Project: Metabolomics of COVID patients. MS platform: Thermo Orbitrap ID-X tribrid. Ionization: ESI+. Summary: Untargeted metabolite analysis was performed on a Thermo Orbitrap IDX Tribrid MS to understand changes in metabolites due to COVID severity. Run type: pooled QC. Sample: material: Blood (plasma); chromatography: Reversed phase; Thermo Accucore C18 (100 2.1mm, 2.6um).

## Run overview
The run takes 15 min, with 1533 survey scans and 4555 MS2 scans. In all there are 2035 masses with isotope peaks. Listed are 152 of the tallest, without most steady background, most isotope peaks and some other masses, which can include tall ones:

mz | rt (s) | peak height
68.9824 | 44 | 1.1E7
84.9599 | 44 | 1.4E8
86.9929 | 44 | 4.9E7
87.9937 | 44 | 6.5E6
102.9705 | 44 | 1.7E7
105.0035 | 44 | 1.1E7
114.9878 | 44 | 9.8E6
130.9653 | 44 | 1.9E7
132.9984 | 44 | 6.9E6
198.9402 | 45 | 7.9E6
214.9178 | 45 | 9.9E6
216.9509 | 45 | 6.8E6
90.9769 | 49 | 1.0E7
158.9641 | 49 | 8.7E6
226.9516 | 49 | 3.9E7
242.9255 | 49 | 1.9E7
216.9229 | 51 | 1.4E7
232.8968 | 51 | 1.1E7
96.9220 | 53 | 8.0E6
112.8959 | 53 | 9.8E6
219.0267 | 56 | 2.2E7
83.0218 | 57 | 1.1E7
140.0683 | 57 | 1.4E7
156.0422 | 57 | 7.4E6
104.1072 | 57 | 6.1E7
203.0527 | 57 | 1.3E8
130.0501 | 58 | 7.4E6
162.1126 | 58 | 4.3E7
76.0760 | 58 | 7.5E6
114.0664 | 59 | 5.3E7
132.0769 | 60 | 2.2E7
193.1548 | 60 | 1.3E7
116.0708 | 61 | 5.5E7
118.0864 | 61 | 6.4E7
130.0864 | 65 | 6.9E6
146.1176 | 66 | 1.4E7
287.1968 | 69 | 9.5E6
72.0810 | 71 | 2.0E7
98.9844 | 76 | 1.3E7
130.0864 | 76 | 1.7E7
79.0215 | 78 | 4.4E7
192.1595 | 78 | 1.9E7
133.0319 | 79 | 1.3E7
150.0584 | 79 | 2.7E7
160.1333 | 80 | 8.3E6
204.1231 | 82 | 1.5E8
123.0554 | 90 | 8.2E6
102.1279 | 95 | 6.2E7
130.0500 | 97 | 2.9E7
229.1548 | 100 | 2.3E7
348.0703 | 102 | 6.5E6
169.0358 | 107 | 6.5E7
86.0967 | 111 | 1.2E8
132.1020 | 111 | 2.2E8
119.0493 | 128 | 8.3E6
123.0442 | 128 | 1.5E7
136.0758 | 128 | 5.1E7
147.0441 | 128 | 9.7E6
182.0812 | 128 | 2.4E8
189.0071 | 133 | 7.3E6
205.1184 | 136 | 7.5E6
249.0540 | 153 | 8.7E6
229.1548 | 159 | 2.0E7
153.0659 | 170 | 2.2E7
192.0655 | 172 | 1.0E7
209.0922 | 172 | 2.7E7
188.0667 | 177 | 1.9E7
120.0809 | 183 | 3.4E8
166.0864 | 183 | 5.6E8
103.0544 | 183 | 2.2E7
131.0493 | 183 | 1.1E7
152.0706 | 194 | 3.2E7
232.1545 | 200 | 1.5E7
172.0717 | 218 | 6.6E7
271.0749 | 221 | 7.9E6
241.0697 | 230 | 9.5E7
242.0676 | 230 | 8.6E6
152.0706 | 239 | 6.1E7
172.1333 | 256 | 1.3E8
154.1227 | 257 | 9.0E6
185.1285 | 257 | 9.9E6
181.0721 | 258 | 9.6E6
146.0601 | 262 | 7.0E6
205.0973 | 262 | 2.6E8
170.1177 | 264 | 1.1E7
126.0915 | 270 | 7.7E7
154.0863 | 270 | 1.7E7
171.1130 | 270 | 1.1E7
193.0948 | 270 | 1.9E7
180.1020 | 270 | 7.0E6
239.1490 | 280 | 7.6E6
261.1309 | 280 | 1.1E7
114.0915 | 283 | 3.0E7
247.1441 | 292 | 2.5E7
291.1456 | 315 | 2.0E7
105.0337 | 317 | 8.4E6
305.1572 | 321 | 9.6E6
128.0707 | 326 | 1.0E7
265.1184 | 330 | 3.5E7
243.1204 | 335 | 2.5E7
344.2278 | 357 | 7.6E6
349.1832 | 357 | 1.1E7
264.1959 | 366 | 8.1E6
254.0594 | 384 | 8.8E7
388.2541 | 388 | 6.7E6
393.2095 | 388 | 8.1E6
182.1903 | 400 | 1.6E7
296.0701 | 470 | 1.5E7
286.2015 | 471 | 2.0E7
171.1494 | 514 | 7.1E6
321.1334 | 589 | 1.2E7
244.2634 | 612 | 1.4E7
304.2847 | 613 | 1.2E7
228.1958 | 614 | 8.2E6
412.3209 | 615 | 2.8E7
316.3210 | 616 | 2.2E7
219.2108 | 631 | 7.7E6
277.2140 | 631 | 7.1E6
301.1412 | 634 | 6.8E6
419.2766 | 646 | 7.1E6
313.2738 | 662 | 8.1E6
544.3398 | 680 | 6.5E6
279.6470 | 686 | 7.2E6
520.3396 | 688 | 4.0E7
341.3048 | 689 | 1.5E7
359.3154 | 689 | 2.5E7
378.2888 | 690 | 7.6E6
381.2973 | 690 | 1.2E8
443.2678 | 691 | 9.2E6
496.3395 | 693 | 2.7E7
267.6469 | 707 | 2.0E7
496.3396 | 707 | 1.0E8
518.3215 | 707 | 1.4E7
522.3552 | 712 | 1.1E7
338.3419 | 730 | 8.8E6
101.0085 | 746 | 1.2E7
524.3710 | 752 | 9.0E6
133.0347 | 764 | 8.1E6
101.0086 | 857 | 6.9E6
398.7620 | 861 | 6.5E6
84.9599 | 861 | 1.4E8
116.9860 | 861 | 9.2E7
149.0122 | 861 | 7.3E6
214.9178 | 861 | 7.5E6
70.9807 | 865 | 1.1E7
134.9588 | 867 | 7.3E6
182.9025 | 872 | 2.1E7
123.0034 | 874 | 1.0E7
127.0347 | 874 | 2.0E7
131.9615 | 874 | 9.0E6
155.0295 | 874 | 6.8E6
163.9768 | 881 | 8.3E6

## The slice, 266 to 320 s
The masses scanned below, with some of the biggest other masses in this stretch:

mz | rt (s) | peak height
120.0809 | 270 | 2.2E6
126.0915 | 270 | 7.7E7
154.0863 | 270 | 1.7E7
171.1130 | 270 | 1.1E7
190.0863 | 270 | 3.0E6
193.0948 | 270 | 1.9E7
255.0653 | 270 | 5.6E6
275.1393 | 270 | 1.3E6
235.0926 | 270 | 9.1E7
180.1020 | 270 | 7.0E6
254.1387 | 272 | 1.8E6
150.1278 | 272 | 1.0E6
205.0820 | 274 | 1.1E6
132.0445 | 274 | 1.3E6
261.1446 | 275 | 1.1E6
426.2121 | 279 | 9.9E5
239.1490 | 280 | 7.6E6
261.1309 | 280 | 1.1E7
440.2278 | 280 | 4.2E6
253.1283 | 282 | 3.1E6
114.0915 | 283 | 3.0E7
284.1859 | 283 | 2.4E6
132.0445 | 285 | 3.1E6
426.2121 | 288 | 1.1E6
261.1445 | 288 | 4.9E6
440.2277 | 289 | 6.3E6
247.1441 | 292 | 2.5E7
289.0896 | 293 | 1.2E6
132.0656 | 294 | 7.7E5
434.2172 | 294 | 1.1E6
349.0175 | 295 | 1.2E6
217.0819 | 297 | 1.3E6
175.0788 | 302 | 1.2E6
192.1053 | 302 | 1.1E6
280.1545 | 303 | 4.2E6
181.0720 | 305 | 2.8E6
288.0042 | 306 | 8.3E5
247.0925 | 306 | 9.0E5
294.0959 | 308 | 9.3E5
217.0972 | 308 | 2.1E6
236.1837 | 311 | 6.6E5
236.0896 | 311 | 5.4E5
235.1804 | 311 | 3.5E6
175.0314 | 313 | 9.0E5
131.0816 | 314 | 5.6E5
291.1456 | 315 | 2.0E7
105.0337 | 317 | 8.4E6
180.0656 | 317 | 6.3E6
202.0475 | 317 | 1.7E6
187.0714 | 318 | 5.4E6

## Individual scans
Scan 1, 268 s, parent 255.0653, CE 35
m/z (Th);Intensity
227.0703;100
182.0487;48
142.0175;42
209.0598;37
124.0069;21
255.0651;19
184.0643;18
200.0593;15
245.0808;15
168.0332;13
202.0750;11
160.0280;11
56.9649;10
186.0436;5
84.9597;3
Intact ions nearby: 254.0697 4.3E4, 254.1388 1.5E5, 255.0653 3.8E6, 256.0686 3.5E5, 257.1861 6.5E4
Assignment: Ion formula C15H11O4+; adduct and structure open. Some main peaks are unassigned, so the spectrum may be mixed.

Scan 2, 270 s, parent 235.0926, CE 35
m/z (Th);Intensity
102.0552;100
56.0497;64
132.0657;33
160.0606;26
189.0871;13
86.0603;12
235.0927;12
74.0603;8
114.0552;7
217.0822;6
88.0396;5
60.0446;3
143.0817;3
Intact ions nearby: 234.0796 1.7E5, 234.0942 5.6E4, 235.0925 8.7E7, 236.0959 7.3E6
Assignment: Likely Ethylenediaminetriacetic acid, O=C(O)CNCCN(CC(=O)O)CC(=O)O (C8H14N2O6, [M+H]+). Estimated probability 0.71. Class: Carboxylic acids and derivatives.
Peaks: 56.0497 C3H6N+; 74.0603 C3H8NO+; 86.0603 C4H8NO+; 88.0396 C3H6NO2+; 102.0552 C4H8NO2+ (*CCNCC(=O)O); 114.0552 C5H8NO2+; 132.0657 C5H10NO3+; 160.0606 C6H10NO4+ (*CCN(CC(=O)O)CC(=O)O); 189.0871 C7H13N2O4+ (loss of CH2O2); 217.0822 C8H13N2O5+ (loss of H2O); 235.0927 precursor
Structure candidates for C8H14N2O6 [M+H]+, most likely first: 0.71 Ethylenediaminetriacetic acid, O=C(O)CNCCN(CC(=O)O)CC(=O)O; 0.29 something else

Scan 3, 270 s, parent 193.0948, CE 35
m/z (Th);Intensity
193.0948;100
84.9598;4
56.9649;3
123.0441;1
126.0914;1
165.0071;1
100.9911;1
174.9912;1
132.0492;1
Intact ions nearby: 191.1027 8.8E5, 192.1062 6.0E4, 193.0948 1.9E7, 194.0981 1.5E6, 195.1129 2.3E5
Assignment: Ion formula C8H14N2NaO2+; adduct and structure open. This ion alone may not settle the call.

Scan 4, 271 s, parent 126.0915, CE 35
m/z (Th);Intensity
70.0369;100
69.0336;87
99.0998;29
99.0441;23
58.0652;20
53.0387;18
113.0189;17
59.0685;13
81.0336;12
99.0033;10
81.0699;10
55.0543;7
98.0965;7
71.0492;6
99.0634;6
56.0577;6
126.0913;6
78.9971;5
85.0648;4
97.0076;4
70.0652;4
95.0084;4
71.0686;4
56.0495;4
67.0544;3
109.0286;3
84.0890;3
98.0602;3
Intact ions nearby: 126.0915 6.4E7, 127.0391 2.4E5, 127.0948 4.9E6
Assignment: Tentative composition C7H12NO+. May be an in-source fragment. Some main peaks are unassigned, so the spectrum may be mixed.

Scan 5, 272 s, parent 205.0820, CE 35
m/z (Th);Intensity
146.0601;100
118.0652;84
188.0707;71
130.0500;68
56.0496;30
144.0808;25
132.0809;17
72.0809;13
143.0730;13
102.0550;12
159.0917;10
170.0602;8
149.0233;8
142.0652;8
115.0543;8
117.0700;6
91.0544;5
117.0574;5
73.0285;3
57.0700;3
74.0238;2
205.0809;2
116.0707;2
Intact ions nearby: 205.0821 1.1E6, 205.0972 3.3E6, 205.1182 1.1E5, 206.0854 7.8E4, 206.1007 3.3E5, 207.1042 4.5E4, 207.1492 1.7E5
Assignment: Ion C7H13N2O5+, likely [M+H]+ of C7H12N2O5; structure open. Some main peaks are unassigned, so the spectrum may be mixed. The spectrum may be mixed.

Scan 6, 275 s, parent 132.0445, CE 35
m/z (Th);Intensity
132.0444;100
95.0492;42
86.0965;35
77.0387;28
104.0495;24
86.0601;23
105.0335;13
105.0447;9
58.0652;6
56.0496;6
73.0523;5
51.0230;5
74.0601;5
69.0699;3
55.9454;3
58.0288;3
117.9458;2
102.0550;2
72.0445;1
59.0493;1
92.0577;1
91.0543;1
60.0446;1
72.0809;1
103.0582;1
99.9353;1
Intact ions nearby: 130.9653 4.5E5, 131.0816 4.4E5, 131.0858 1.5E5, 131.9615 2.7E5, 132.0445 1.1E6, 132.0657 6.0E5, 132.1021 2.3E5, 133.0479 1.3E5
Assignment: Tentative composition C8H6NO+. The call may need more than this one scan. The spectrum may be mixed.

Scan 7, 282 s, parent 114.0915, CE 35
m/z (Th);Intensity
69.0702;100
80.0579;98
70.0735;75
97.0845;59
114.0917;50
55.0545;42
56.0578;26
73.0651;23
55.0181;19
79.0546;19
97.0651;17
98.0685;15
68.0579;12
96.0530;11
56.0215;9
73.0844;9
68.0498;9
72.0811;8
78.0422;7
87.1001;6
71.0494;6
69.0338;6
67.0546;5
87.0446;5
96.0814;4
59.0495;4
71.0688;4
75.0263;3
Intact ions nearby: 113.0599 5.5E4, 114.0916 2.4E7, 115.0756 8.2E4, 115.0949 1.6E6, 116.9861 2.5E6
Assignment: Ion formula C6H12NO+; adduct and structure open. Some main peaks are unassigned, so the spectrum may be mixed.

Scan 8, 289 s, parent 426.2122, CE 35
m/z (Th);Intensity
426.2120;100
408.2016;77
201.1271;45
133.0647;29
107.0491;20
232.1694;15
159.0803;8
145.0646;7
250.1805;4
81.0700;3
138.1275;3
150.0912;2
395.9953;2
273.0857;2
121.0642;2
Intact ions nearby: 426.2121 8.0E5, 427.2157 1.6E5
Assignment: Tentatively CNCC(c1ccc(OC2OC(C(=O)O)C(O)C(O)C2O)cc1)C1(O)CCCCC1 or a related isomer (C21H31NO8, [M+H]+). Estimated probability 0.61. Class: Organooxygen compounds.
Peaks: 81.0700 C6H9+; 107.0491 C7H7O+; 133.0647 C9H9O+; 145.0646 C10H9O+; 159.0803 C11H11O+; 201.1271 C14H17O+; 232.1694 C15H22NO+; 250.1805 C15H24NO2+; 408.2016 C21H30NO7+ (loss of H2O); 426.2120 precursor

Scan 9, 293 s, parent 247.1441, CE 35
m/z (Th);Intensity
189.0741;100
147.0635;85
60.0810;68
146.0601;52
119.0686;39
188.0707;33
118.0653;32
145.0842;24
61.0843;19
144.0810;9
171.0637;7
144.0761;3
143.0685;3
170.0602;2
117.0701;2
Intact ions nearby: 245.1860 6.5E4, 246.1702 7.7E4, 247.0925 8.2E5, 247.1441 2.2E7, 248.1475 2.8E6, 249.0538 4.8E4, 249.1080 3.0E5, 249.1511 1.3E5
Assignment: Ion formula C14H19N2O2+; adduct and structure open. Some main peaks are unassigned, so the spectrum may be mixed.

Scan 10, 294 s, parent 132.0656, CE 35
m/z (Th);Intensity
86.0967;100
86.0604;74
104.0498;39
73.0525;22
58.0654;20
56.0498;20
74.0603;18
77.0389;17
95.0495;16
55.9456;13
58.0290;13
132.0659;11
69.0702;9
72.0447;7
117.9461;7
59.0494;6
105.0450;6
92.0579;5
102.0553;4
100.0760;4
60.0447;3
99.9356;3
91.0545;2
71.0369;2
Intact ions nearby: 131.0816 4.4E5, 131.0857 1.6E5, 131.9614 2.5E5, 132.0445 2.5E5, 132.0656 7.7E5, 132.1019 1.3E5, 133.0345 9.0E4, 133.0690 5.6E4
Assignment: Ion formula C5H10NO3+; adduct and structure open. May be an in-source fragment.

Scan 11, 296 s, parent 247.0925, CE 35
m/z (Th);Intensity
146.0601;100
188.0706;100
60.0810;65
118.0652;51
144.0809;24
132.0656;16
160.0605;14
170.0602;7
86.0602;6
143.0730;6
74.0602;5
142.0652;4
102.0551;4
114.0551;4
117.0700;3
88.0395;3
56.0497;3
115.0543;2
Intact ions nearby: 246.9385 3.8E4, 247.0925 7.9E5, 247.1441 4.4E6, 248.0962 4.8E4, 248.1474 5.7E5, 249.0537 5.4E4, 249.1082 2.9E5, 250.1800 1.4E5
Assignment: Ion formula C9H15N2O6+; adduct and structure open. This scan alone may not settle the call. Some main peaks are unassigned, so the spectrum may be mixed. The spectrum may be mixed.

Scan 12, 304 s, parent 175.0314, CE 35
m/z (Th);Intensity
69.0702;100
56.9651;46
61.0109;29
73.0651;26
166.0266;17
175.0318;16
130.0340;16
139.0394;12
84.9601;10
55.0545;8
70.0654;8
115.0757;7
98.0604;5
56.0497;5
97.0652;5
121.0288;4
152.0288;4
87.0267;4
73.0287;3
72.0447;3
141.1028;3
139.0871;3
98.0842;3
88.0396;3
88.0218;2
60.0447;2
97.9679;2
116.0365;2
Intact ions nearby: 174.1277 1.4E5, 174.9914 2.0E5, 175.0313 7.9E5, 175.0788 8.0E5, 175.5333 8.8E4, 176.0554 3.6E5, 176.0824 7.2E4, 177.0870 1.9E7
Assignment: Small ions: 98.0604 C5H8NO+. The spectrum may be mixed.

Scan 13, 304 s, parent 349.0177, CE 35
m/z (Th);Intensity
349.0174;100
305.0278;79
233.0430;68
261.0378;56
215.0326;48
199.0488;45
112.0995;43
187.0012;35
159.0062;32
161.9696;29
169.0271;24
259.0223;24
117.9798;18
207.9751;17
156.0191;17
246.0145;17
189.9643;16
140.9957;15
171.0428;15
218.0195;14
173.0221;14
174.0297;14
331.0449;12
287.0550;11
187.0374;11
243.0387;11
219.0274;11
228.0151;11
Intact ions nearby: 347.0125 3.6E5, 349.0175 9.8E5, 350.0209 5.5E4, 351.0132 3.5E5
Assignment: Neutral losses: CO2 to 305.0278.

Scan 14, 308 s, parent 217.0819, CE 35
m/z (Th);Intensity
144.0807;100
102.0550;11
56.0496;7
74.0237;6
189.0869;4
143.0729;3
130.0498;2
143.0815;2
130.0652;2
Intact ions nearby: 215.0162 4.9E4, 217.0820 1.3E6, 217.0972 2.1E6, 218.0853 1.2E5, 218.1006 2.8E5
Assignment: Ion formula C8H13N2O5+; adduct and structure open. This ion alone may not settle the call. Some main peaks are unassigned, so the spectrum may be mixed. The spectrum may be mixed.

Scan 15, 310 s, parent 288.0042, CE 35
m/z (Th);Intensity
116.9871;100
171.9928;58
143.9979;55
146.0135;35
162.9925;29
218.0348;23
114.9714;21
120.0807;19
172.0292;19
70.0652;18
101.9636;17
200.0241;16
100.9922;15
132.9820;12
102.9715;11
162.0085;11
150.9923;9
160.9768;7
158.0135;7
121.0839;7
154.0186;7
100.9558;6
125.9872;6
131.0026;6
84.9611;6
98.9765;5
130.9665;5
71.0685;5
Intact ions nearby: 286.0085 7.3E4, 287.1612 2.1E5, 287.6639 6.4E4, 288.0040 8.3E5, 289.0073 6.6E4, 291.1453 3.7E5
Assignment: Formula candidates: C6H12NO8P2+ 0.09. Small ions: 70.0652 C4H8N+.

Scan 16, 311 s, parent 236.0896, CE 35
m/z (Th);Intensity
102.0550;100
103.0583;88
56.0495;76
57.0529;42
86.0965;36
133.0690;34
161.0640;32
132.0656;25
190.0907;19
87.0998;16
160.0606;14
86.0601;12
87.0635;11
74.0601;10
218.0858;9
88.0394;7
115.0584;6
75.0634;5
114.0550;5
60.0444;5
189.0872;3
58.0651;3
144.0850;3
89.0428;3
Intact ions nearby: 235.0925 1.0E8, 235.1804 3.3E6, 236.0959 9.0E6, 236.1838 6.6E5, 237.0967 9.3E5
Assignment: Small ions: 160.0606 C6H10NO4+, 132.0656 C5H10NO3+, 114.0550 C5H8NO2+, 102.0550 C4H8NO2+, 88.0394 C3H6NO2+, 86.0965 C5H12N+, 86.0601 C4H8NO+, 74.0601 C3H8NO+, 56.0495 C3H6N+. The spectrum may be mixed.

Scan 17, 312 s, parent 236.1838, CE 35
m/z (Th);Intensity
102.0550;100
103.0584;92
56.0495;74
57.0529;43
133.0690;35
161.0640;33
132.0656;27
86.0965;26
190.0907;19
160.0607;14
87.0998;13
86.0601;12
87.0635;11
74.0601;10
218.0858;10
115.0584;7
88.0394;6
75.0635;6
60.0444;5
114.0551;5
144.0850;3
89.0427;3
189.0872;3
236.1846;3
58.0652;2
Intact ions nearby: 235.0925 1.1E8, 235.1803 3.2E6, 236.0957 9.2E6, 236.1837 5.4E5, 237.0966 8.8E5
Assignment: Small ions: 86.0965 C5H12N+, 74.0601 C3H8NO+. The spectrum may be mixed.

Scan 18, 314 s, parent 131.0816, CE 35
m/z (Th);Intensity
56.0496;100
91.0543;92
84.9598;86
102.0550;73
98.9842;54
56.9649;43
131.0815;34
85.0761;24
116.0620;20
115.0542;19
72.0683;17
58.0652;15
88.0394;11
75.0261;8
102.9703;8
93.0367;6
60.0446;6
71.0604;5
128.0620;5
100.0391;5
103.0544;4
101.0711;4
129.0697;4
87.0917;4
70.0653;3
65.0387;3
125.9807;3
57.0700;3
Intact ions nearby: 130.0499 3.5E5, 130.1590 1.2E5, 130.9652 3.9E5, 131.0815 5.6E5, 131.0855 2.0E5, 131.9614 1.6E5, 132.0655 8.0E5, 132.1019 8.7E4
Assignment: Ion C5H11N2O2+, likely [M+H]+ of C5H10N2O2; structure open. Some main peaks are unassigned, so the spectrum may be mixed. The spectrum may be mixed.

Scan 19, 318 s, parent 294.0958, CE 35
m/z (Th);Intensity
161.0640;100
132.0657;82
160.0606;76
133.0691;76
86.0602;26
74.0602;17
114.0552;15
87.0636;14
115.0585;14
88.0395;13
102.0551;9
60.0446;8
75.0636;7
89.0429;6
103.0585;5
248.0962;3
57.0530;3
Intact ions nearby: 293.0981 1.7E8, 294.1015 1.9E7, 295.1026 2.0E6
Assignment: Small ions: 160.0606 C6H10NO4+, 132.0657 C5H10NO3+, 114.0552 C5H8NO2+, 102.0551 C4H8NO2+, 88.0395 C3H6NO2+, 86.0602 C4H8NO+, 74.0602 C3H8NO+, 60.0446 C2H6NO+. The spectrum may be mixed.

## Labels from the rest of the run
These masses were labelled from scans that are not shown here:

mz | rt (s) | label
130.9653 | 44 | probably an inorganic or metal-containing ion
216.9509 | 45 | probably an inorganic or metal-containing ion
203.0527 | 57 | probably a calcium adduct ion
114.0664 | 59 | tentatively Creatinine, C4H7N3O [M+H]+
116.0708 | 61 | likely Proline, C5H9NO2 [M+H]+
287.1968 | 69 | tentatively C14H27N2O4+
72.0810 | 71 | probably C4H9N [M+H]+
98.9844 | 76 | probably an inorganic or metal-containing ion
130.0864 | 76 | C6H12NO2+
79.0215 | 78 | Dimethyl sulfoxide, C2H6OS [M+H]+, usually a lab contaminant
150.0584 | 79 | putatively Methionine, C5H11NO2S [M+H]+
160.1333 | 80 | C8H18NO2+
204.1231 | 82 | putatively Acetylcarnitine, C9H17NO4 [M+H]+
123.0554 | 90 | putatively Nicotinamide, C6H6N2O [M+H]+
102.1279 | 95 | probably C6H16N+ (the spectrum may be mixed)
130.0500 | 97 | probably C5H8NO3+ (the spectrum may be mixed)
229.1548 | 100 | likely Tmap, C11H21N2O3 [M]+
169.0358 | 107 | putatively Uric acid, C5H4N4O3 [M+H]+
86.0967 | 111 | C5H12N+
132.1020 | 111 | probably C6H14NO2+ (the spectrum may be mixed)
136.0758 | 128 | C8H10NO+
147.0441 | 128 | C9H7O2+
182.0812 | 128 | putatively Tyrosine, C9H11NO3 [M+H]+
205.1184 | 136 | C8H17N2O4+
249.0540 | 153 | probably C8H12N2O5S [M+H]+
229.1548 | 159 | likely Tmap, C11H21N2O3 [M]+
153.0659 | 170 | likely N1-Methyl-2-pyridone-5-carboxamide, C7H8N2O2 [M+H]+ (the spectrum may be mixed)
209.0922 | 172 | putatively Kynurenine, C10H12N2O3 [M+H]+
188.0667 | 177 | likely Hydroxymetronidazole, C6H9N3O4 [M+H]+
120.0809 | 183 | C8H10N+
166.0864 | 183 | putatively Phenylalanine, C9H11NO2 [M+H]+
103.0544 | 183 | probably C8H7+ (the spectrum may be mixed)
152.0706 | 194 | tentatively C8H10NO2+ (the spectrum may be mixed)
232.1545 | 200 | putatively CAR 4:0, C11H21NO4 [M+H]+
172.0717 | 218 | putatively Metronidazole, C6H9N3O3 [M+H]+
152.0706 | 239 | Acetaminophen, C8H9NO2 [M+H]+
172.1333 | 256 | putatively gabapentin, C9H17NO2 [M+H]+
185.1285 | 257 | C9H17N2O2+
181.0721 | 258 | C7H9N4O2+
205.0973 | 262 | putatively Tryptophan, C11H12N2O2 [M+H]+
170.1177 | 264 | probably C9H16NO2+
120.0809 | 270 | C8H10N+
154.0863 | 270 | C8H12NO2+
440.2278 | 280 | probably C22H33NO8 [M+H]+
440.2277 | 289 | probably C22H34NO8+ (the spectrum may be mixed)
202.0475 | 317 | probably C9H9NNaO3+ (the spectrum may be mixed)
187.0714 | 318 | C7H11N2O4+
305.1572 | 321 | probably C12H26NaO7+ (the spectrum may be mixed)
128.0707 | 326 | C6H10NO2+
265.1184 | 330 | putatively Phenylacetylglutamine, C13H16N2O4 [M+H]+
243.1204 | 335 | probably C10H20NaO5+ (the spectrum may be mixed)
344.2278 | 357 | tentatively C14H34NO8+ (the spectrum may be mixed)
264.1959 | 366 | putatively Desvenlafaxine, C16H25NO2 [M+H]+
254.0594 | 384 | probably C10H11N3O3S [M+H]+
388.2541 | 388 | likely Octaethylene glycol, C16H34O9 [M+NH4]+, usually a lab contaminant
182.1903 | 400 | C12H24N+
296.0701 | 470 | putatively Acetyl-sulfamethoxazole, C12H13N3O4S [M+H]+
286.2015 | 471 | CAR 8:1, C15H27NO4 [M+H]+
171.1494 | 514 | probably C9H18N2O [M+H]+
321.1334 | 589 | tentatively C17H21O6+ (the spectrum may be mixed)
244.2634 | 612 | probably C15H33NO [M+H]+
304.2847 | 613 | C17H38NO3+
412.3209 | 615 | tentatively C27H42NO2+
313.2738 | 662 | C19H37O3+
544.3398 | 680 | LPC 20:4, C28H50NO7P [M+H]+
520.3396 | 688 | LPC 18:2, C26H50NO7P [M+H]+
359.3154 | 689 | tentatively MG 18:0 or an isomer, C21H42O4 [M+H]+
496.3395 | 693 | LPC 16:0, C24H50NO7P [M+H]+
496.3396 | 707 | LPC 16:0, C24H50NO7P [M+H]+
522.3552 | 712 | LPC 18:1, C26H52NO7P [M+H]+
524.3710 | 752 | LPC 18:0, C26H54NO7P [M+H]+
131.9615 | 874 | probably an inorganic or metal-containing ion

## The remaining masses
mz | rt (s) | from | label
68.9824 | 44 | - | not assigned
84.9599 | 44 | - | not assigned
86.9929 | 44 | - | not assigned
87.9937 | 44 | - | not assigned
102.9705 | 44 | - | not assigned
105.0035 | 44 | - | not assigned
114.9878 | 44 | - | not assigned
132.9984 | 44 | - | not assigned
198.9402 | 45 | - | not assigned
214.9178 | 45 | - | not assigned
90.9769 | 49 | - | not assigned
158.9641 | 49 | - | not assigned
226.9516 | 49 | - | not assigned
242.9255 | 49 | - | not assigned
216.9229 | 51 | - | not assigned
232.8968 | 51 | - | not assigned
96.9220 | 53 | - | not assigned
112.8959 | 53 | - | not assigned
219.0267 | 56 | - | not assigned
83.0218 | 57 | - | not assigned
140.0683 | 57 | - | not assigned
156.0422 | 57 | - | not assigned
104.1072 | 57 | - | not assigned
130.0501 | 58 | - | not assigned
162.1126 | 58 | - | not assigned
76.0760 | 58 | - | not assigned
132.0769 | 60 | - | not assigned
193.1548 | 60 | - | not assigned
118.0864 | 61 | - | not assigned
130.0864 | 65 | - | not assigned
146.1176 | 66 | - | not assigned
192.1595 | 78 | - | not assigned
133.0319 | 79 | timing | probably [M+H-NH3]+ of the molecule that gives 150.0584 (putatively Methionine)
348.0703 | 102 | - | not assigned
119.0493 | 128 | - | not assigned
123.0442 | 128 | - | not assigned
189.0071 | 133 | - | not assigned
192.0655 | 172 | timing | probably [M+H-NH3]+ of the molecule that gives 209.0922 (putatively Kynurenine)
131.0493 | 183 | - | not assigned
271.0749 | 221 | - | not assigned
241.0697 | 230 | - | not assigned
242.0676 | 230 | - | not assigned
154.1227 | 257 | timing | probably [M+H-H2O]+ of the molecule that gives 172.1333 (putatively gabapentin)
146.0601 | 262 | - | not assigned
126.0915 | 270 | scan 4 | tentatively C7H12NO+ (the spectrum may be mixed)
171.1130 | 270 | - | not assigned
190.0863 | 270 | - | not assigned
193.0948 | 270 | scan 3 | probably C8H14N2NaO2+
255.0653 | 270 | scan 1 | probably C15H11O4+ (the spectrum may be mixed)
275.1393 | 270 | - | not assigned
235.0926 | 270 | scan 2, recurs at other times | likely Ethylenediaminetriacetic acid, C8H14N2O6 [M+H]+ (perhaps background, or a peak's tail)
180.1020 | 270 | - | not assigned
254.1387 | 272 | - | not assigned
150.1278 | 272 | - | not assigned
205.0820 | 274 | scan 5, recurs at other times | probably C7H12N2O5 [M+H]+ (the spectrum may be mixed) (perhaps background, or a peak's tail)
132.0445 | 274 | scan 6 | tentatively C8H6NO+ (the spectrum may be mixed)
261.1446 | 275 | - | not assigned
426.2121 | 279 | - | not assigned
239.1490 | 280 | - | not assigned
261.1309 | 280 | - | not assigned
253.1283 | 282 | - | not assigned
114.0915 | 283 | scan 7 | probably C6H12NO+ (the spectrum may be mixed)
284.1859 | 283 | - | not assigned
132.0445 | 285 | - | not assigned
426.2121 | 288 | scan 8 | tentatively CNCC(c1ccc(OC2OC(C(=O)O)C(O)C(O)C2O)cc1)C1(O)CCCCC1 or an isomer, C21H31NO8 [M+H]+
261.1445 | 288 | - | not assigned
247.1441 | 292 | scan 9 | probably C14H19N2O2+ (the spectrum may be mixed)
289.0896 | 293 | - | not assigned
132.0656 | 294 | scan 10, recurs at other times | probably C5H10NO3+ (perhaps background, or a peak's tail)
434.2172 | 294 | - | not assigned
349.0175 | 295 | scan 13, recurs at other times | not assigned (perhaps background, or a peak's tail)
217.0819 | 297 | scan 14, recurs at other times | probably C8H13N2O5+ (the spectrum may be mixed) (perhaps background, or a peak's tail)
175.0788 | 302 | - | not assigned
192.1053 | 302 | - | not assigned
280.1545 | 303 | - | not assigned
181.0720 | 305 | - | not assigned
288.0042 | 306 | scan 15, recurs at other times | not assigned (perhaps background, or a peak's tail)
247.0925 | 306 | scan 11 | probably C9H15N2O6+ (the spectrum may be mixed)
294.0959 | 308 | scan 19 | not assigned
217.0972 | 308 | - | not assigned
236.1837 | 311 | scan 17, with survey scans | probably an isotope peak of 235.1804
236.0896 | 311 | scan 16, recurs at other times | not assigned (perhaps background, or a peak's tail)
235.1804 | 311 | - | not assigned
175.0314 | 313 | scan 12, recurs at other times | not assigned (perhaps background, or a peak's tail)
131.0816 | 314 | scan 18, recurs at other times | probably C5H10N2O2 [M+H]+ (the spectrum may be mixed) (perhaps background, or a peak's tail)
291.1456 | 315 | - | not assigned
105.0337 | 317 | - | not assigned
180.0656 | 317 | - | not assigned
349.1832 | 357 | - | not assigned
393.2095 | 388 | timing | probably [M+Na]+ of the molecule that gives 388.2541 (likely Octaethylene glycol), usually a lab contaminant
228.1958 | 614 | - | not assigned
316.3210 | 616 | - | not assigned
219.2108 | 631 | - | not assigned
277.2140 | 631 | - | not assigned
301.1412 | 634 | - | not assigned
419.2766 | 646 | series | probably a PEG-type polymer or detergent, in a series with steps of C2H4O
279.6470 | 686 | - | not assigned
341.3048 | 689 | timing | probably [M+H-H2O]+ of the molecule that gives 359.3154 (tentatively MG 18:0 or an isomer)
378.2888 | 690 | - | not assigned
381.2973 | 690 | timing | probably [M+Na]+ of the molecule that gives 359.3154 (tentatively MG 18:0 or an isomer)
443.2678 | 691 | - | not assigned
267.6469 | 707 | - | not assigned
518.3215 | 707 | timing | probably [M+Na]+ of the molecule that gives 496.3396 (LPC 16:0)
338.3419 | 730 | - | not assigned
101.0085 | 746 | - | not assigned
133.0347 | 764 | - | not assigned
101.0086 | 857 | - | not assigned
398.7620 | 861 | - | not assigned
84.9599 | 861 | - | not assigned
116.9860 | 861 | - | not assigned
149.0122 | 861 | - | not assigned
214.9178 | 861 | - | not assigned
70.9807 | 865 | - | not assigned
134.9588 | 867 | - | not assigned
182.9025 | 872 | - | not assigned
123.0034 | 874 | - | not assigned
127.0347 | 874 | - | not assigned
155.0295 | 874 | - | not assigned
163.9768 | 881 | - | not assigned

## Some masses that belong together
- At 79 s, 2 masses probably come from one molecule, putatively Methionine (C5H11NO2S): 150.0584 [M+H]+ and 133.0319 [M+H-NH3]+.
- At 172 s, 2 masses probably come from one molecule, putatively Kynurenine (C10H12N2O3): 209.0922 [M+H]+ and 192.0655 [M+H-NH3]+.
- At 256 s, 2 masses probably come from one molecule, putatively gabapentin (C9H17NO2): 172.1333 [M+H]+ and 154.1227 [M+H-H2O]+.
- At 388 s, 2 masses probably come from one molecule, likely Octaethylene glycol (C16H34O9), usually a lab contaminant: 388.2541 [M+NH4]+ and 393.2095 [M+Na]+.
- At 689 s, 3 masses probably come from one molecule, tentatively MG 18:0 or an isomer (C21H42O4): 359.3154 [M+H]+, 381.2973 [M+Na]+ and 341.3048 [M+H-H2O]+.
- At 707 s, 2 masses probably come from one molecule, LPC 16:0 (C24H50NO7P): 496.3396 [M+H]+ and 518.3215 [M+Na]+.